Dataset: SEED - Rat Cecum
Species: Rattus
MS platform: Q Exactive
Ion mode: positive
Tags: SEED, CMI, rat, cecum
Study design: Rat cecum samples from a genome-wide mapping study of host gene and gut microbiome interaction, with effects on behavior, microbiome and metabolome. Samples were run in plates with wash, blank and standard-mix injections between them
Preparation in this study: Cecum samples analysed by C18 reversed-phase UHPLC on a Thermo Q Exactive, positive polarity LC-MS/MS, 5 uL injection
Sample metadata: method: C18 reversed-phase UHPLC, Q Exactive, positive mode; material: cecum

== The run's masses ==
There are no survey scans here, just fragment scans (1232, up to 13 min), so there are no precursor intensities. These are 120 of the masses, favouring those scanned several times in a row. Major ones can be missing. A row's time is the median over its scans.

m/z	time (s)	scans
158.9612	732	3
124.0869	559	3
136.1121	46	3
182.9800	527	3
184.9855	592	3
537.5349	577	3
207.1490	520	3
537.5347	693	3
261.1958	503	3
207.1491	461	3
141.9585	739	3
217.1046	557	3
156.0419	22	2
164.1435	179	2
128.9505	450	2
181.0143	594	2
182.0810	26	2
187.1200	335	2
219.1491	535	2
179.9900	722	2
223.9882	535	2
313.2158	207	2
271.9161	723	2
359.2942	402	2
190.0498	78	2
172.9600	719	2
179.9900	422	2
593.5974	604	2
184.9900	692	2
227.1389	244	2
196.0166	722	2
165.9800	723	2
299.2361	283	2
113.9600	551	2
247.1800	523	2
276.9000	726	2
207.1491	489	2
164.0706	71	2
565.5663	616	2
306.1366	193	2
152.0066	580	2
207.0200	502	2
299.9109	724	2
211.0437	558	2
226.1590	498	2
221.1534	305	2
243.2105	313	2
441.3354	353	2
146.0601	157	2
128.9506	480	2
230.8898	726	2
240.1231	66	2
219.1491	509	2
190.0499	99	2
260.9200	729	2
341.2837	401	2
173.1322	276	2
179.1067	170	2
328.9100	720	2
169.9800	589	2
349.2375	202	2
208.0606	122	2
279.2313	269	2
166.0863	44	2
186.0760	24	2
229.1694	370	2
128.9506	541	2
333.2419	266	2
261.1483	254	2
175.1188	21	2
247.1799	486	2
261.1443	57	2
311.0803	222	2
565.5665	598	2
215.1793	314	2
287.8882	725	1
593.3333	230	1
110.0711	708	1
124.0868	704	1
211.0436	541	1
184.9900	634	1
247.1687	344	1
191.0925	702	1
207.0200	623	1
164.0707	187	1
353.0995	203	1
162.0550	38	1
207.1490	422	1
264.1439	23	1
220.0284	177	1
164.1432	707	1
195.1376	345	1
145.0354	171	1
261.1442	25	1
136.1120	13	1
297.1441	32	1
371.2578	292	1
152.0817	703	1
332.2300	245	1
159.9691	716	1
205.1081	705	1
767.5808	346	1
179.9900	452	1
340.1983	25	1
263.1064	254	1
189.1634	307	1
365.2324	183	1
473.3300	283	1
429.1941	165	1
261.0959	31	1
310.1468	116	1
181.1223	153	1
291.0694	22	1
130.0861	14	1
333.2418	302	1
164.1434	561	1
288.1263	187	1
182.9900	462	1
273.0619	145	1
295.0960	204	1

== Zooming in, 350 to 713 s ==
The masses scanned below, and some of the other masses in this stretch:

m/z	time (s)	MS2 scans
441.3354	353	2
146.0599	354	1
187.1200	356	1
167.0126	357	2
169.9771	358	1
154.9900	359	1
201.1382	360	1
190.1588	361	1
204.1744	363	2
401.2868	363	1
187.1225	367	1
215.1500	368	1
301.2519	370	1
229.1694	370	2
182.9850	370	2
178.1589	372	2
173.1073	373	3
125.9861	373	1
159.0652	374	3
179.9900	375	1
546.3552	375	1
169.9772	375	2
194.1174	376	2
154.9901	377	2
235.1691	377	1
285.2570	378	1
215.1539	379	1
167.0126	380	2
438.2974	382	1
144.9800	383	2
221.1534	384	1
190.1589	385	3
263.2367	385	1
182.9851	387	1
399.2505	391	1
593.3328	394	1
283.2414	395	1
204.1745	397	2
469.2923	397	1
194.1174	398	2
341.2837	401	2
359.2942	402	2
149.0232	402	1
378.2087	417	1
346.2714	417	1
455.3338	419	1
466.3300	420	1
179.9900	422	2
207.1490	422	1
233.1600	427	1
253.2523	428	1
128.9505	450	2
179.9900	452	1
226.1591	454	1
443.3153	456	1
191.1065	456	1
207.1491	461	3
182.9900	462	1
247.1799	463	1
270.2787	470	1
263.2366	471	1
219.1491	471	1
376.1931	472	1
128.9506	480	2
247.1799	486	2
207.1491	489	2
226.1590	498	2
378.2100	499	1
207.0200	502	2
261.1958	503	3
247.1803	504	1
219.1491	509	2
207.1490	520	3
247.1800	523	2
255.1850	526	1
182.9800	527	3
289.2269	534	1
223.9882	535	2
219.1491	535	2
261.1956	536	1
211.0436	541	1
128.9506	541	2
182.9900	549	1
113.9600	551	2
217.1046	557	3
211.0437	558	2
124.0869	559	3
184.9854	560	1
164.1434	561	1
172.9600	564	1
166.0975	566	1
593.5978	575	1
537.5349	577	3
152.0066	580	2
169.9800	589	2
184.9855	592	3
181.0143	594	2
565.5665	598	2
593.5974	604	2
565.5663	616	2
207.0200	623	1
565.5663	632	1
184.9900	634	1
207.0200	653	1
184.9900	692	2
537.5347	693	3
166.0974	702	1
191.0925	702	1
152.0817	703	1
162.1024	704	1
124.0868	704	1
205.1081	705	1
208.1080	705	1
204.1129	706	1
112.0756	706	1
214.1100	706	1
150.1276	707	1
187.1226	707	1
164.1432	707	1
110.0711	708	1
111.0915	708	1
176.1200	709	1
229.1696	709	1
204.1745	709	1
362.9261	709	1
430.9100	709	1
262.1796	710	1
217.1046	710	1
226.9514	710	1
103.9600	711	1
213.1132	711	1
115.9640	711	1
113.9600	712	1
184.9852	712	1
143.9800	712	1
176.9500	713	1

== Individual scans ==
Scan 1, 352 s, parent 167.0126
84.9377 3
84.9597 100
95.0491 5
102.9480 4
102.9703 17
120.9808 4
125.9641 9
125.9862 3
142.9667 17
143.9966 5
Likely inorganic or metal-containing ion. (p = 0.80)

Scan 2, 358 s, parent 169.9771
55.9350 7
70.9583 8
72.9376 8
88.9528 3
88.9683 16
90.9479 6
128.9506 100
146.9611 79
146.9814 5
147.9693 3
Likely inorganic or metal-containing ion. (p = 0.80)

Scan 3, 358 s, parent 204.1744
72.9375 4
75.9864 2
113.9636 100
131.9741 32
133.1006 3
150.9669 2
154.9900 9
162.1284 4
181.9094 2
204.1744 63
The ion is C14H22N+. Another ion of the same compound would help confirm this. Some main peaks are unassigned, so the spectrum may be mixed.

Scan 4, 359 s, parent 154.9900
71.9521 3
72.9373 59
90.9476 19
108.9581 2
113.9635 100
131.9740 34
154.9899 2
Likely inorganic or metal-containing ion. (p = 0.80)

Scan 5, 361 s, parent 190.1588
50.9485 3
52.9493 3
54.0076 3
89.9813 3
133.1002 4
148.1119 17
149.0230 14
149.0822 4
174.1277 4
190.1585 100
The ion is C13H20N+.

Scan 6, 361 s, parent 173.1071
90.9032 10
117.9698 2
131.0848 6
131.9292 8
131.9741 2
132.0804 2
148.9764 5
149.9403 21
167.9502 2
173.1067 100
Likely inorganic or metal-containing ion. A better scan would help confirm this. (p = 0.78)

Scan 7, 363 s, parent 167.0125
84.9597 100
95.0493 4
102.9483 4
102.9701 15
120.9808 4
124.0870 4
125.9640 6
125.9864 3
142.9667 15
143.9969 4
Likely inorganic or metal-containing ion. (p = 0.80)

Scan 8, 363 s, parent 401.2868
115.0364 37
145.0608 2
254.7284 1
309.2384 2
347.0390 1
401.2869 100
Likely formula C20H42O6 ([M+Na]+, ion C20H42NaO6+). A better scan would help confirm this. (p = 0.80).
Peak formulas, by exact mass:
- m/z 115.0364 C3H8NaO3+
- m/z 401.2869 C20H42NaO6+ precursor

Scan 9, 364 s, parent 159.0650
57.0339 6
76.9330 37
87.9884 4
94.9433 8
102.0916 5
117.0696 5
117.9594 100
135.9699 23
Likely inorganic or metal-containing ion. (p = 0.80)

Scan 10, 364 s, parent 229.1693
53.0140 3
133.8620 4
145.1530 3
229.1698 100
Ion formula probably C15H21N2+. A better scan would help confirm this.

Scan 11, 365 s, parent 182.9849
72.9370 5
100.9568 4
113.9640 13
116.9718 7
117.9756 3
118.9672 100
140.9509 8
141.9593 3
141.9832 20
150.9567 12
Likely inorganic or metal-containing ion. (p = 0.80)

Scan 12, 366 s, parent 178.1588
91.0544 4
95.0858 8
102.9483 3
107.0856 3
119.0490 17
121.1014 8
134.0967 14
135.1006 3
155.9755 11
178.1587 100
Ion formula probably C12H20N+. (p = 0.60).
Peak formulas, by exact mass:
- m/z 91.0544 C7H7+ loss of C5H13N
- m/z 95.0858 C7H11+ loss of C5H9N
- m/z 107.0856 C8H11+ loss of C4H9N
- m/z 121.1014 C9H13+ loss of C3H7N
- m/z 134.0967 C9H12N+ loss of C3H8
- m/z 178.1587 C12H20N+ precursor

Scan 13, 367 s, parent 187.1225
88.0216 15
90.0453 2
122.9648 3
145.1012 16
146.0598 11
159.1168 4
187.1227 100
The ion is C12H15N2+. A better scan would help confirm this.

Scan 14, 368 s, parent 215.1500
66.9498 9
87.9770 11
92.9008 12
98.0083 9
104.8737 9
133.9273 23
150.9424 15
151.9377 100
Likely inorganic or metal-containing ion. (p = 0.80)

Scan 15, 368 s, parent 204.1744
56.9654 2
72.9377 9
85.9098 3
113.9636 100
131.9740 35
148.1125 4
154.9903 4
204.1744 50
The ion is C14H22N+. Another ion of the same compound would help confirm this. Some main peaks are unassigned, so the spectrum may be mixed.

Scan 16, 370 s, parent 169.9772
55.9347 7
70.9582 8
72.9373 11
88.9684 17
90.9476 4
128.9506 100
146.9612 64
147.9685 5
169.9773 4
Likely inorganic or metal-containing ion. (p = 0.80)

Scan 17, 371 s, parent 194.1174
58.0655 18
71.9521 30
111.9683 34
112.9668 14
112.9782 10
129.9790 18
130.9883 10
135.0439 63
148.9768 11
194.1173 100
Likely formula C11H16NO2 ([M]+, ion C11H16NO2+).

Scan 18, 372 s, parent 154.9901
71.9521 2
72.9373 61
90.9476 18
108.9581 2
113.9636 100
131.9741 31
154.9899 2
Likely inorganic or metal-containing ion. (p = 0.80)

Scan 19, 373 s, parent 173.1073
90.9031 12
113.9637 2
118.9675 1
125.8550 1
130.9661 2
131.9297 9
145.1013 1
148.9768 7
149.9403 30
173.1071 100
Likely inorganic or metal-containing ion. (p = 0.80)

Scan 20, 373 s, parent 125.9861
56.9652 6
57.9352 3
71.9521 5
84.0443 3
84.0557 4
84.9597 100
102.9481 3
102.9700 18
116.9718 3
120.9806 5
Probably not a sample metabolite as such: calcium adduct ion, CaC3H4NO2+. (p = 0.65)

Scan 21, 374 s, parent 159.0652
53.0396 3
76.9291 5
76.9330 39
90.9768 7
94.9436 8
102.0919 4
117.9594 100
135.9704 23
Likely inorganic or metal-containing ion. (p = 0.80)

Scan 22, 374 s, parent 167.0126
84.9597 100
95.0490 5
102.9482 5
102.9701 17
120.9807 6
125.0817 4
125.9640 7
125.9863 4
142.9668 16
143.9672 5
Likely inorganic or metal-containing ion. (p = 0.80)

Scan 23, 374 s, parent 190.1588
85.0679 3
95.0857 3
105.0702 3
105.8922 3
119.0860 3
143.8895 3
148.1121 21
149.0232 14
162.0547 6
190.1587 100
The ion is C13H20N+. A better scan would help confirm this.

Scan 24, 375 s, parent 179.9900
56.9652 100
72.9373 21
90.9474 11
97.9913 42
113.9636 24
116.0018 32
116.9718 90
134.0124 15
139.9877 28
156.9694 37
Likely inorganic or metal-containing ion. (p = 0.80)

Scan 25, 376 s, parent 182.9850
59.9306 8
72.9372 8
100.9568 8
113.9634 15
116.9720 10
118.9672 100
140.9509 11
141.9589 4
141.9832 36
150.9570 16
Likely inorganic or metal-containing ion. (p = 0.80)

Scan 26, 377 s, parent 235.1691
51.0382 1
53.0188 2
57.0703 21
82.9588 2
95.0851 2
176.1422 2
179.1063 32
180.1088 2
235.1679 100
[M+H]+ of C15H22O2, probably 3,5-Ditert-butyl-4-hydroxybenzaldehyde, CC(C)(C)c1cc(C=O)cc(C(C)(C)C)c1O. (p = 0.87).
Peak formulas, by exact mass:
- m/z 57.0703 C4H9+ from *C(C)(C)C
- m/z 95.0851 C7H11+ loss of C8H12O2
- m/z 179.1063 C11H15O2+ from *c1cc(C=O)cc(C(C)(C)C)c1O
- m/z 235.1679 C15H23O2+ precursor
Ranked candidates for C15H22O2 [M+H]+:
- 3,5-Ditert-butyl-4-hydroxybenzaldehyde, CC(C)(C)c1cc(C=O)cc(C(C)(C)C)c1O 0.87
- 3,5-Di-tert-butylsalicylaldehyde, CC(C)(C)c1cc(C=O)c(O)c(C(C)(C)C)c1 0.06
- other 0.07

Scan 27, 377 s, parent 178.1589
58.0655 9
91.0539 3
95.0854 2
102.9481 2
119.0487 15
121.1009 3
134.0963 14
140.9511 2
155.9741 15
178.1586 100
Ion formula probably C12H20N+.

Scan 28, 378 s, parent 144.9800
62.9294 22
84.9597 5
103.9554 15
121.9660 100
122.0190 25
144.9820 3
Likely inorganic or metal-containing ion. (p = 0.80)

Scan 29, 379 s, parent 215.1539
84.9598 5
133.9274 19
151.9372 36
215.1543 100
Likely inorganic or metal-containing ion. A better scan would help confirm this. (p = 0.78)

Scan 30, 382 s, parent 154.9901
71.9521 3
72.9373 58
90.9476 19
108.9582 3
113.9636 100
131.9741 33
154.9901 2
Likely inorganic or metal-containing ion. (p = 0.80)

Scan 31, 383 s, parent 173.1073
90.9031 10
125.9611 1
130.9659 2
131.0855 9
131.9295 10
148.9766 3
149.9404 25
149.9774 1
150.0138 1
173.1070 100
Likely inorganic or metal-containing ion. A better scan would help confirm this. (p = 0.78)

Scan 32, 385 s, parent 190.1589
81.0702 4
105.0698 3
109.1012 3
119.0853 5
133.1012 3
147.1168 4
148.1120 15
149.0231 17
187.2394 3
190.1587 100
The ion is C13H20N+. (p = 0.97).
Peak formulas, by exact mass:
- m/z 81.0702 C6H9+ loss of C7H11N
- m/z 105.0698 C8H9+ loss of C5H11N
- m/z 109.1012 C8H13+ loss of C5H7N
- m/z 119.0853 C9H11+ loss of C4H9N
- m/z 133.1012 C10H13+ loss of C3H7N
- m/z 147.1168 C11H15+ loss of C2H5N
- m/z 148.1120 C10H14N+ loss of C3H6
- m/z 190.1587 C13H20N+ precursor
Ranked candidates for C13H19N [M+H]+:
- C=C1CCC(C)C(C)(C)C1C=CC#N 0.06
- CC1(C)CCC=C2CC(C#N)CCC21 0.04
- N-(1-phenylpropan-2-yl)but-3-en-1-amine, C=CCCNC(C)Cc1ccccc1 0.04
- other 0.86

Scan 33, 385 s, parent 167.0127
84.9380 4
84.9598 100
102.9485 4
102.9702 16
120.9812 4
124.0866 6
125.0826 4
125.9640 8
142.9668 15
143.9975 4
Likely inorganic or metal-containing ion. (p = 0.80)

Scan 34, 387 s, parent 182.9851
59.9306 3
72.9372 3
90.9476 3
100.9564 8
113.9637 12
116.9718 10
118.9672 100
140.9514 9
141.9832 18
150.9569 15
Likely inorganic or metal-containing ion. (p = 0.80)

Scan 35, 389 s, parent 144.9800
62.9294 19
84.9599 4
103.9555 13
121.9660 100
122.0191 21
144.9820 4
Likely inorganic or metal-containing ion. (p = 0.80)

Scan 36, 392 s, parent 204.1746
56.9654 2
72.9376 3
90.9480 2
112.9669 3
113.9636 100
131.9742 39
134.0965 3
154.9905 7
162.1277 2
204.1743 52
Ion formula probably C14H22N+. Another ion of the same compound would help confirm this. Some main peaks are unassigned, so the spectrum may be mixed.

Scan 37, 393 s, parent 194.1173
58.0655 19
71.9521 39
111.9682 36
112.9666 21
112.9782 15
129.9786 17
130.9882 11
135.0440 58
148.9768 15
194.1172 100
Likely formula C11H16NO2 ([M]+, ion C11H16NO2+).

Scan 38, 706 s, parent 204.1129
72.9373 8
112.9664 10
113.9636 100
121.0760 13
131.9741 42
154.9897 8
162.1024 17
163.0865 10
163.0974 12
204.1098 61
Precursor loses C2H2O to 162.1024. Low-mass fragments fit 163.0974 C8H11N4+, 162.1024 C9H12N3+, 121.0760 C7H9N2+. No confident formula. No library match.

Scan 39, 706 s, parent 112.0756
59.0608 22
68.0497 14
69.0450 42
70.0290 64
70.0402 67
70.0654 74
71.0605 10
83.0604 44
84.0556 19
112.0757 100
Likely formula C6H9NO ([M+H]+, ion C6H10NO+).

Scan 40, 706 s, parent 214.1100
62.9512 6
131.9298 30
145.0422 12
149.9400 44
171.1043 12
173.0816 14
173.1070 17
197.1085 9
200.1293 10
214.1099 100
Precursor loses HNCO to 171.1043. Low-mass fragments fit 173.1070 C11H13N2+, 173.0816 C9H9N4+. No confident formula. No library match.

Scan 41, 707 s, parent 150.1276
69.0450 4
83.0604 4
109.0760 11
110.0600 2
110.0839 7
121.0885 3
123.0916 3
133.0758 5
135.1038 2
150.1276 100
The ion is C10H16N+.

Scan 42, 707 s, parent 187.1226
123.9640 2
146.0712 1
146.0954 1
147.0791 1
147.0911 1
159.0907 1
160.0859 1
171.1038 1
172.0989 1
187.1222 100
Ion formula probably C12H15N2+. Another ion of the same compound would help confirm this.

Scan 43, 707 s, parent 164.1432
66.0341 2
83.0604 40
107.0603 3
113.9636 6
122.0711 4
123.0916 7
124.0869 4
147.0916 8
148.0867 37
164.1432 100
Ion formula probably C11H18N+.

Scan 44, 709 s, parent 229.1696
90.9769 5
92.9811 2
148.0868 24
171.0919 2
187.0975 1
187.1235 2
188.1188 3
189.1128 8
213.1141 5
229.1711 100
Low-mass fragments fit 171.0919 C11H11N2+. No confident formula. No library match.

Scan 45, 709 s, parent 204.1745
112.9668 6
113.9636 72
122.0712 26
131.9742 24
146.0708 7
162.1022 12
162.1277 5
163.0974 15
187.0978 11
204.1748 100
Ion formula probably C14H22N+. A better scan would help confirm this.

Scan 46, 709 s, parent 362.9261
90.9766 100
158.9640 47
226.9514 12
Likely salt cluster ion. (p = 0.94)

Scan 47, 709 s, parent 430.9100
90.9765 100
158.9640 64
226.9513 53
Likely salt cluster ion. (p = 0.80)

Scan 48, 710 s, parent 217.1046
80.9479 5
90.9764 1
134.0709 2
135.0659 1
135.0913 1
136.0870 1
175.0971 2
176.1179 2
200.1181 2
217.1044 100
Likely inorganic or metal-containing ion. A better scan would help confirm this. (p = 0.78)

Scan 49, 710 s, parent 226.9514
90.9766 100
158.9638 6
Likely salt cluster ion. (p = 0.97)

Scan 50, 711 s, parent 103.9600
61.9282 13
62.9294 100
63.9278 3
Likely inorganic or metal-containing ion. (p = 0.80)

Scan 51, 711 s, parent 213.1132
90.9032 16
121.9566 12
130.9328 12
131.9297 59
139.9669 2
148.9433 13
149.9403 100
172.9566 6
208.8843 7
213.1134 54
Likely inorganic or metal-containing ion. (p = 0.80)

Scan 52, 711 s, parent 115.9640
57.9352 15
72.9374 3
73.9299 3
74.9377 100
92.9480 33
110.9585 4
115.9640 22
Likely inorganic or metal-containing ion. (p = 0.80)

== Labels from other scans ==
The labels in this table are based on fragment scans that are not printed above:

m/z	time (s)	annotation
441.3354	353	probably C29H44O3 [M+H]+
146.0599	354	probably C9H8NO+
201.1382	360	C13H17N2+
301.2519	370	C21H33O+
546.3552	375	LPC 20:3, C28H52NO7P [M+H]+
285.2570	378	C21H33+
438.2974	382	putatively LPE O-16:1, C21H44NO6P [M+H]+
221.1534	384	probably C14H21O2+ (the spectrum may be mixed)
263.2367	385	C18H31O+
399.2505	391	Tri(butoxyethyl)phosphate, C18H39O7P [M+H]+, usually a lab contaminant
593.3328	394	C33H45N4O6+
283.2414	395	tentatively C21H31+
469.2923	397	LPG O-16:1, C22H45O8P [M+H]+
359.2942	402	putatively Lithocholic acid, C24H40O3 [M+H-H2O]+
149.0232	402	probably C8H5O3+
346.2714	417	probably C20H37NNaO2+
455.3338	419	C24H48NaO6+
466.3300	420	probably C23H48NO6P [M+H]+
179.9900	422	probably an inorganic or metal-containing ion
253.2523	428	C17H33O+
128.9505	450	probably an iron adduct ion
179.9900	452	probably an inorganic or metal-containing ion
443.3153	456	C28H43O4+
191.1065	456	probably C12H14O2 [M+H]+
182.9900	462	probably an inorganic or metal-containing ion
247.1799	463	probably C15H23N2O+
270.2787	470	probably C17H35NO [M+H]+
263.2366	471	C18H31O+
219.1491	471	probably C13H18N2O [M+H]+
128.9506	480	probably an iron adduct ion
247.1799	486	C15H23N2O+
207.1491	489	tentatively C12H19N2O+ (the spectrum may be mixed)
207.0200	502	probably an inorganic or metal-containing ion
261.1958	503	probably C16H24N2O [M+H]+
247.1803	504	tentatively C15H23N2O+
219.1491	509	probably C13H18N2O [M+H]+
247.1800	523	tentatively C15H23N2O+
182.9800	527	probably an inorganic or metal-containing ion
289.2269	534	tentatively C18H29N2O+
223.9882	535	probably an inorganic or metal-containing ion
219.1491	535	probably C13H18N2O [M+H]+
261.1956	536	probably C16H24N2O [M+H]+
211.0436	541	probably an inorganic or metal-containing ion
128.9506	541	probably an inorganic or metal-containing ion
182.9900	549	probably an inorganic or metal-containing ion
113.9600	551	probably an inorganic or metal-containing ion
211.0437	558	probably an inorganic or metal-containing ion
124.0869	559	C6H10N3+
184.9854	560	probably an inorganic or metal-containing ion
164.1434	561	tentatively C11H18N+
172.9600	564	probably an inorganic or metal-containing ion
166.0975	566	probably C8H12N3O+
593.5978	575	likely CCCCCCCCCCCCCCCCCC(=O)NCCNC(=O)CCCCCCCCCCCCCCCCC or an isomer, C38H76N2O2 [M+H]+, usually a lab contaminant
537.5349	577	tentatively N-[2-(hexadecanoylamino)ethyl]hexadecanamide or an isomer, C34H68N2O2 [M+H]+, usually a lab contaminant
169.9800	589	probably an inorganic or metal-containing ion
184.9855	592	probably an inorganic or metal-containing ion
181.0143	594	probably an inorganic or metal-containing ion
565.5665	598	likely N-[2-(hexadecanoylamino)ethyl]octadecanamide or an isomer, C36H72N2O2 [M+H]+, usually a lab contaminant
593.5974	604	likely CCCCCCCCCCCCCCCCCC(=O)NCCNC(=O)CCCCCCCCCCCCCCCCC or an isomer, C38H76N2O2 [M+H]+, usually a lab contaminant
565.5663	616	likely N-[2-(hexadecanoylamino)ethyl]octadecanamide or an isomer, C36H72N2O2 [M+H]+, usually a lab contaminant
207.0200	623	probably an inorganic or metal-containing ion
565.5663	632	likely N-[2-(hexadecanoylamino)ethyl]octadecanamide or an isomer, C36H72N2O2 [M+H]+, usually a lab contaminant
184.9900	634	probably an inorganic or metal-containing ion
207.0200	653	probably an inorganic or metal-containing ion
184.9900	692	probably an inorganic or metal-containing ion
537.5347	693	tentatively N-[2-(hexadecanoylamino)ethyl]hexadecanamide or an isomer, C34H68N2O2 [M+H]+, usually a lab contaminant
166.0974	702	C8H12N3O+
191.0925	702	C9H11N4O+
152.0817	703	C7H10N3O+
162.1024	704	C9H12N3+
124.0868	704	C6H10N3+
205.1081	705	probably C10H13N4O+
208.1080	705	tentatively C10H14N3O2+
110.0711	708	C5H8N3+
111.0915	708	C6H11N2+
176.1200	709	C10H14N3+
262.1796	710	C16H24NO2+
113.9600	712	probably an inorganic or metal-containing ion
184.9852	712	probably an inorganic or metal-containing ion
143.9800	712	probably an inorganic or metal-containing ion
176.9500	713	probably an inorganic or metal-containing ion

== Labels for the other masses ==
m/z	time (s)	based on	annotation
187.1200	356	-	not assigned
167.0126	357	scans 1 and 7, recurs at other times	probably an inorganic or metal-containing ion (perhaps background, or a peak's tail)
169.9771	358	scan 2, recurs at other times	probably an inorganic or metal-containing ion (perhaps background, or a peak's tail)
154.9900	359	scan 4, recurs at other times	probably an inorganic or metal-containing ion (perhaps background, or a peak's tail)
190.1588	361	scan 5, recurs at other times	probably C13H20N+ (perhaps background, or a peak's tail)
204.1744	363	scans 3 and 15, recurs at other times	probably C14H22N+ (the spectrum may be mixed) (perhaps background, or a peak's tail)
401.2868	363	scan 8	probably C20H42O6 [M+Na]+
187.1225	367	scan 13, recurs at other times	probably C12H15N2+ (perhaps background, or a peak's tail)
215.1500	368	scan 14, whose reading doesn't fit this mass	not assigned
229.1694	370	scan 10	tentatively C15H21N2+
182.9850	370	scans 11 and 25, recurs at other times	probably an inorganic or metal-containing ion (perhaps background, or a peak's tail)
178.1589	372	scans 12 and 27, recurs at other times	tentatively C12H20N+ (perhaps background, or a peak's tail)
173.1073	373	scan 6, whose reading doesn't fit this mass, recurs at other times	not assigned (perhaps background, or a peak's tail)
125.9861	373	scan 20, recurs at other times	probably a calcium adduct ion (perhaps background, or a peak's tail)
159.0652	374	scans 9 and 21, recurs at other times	probably an inorganic or metal-containing ion (perhaps background, or a peak's tail)
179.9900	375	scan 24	probably an inorganic or metal-containing ion
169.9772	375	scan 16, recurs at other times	probably an inorganic or metal-containing ion (perhaps background, or a peak's tail)
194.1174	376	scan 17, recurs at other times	probably C11H16NO2 [M]+ (perhaps background, or a peak's tail)
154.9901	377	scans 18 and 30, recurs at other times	probably an inorganic or metal-containing ion (perhaps background, or a peak's tail)
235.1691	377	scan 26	likely 3,5-Ditert-butyl-4-hydroxybenzaldehyde, C15H22O2 [M+H]+, usually a lab contaminant
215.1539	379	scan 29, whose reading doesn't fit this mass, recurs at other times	not assigned (perhaps background, or a peak's tail)
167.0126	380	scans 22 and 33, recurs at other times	probably an inorganic or metal-containing ion (perhaps background, or a peak's tail)
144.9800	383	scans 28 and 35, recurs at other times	probably an inorganic or metal-containing ion (perhaps background, or a peak's tail)
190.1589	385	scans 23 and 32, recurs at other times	probably C13H20N+ (perhaps background, or a peak's tail)
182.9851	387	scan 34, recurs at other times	probably an inorganic or metal-containing ion (perhaps background, or a peak's tail)
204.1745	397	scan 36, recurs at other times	tentatively C14H22N+ (the spectrum may be mixed) (perhaps background, or a peak's tail)
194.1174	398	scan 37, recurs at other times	probably C11H16NO2 [M]+ (perhaps background, or a peak's tail)
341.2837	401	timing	probably [M+H-2H2O]+ of the molecule that gives 359.2942 (putatively Lithocholic acid)
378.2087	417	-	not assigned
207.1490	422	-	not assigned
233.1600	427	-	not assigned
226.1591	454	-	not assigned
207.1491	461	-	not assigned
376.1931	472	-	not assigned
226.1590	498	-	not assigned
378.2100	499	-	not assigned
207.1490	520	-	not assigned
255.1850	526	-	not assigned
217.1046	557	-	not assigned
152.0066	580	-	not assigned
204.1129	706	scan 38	not assigned
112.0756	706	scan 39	probably C6H9NO [M+H]+
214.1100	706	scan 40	not assigned
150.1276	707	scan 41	probably C10H16N+
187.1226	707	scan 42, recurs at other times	tentatively C12H15N2+ (perhaps background, or a peak's tail)
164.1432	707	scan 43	tentatively C11H18N+
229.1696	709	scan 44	not assigned
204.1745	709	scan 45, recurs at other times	tentatively C14H22N+ (perhaps background, or a peak's tail)
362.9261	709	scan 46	probably a salt cluster ion
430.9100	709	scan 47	probably a salt cluster ion
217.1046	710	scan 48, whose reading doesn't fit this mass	not assigned
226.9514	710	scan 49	probably a salt cluster ion
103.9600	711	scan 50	probably an inorganic or metal-containing ion
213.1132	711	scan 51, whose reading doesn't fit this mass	not assigned
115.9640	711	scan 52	probably an inorganic or metal-containing ion

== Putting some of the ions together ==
- At 402 s, 2 masses probably come from one molecule, putatively Lithocholic acid (C24H40O3): 359.2942 [M+H-H2O]+ and 341.2837 [M+H-2H2O]+.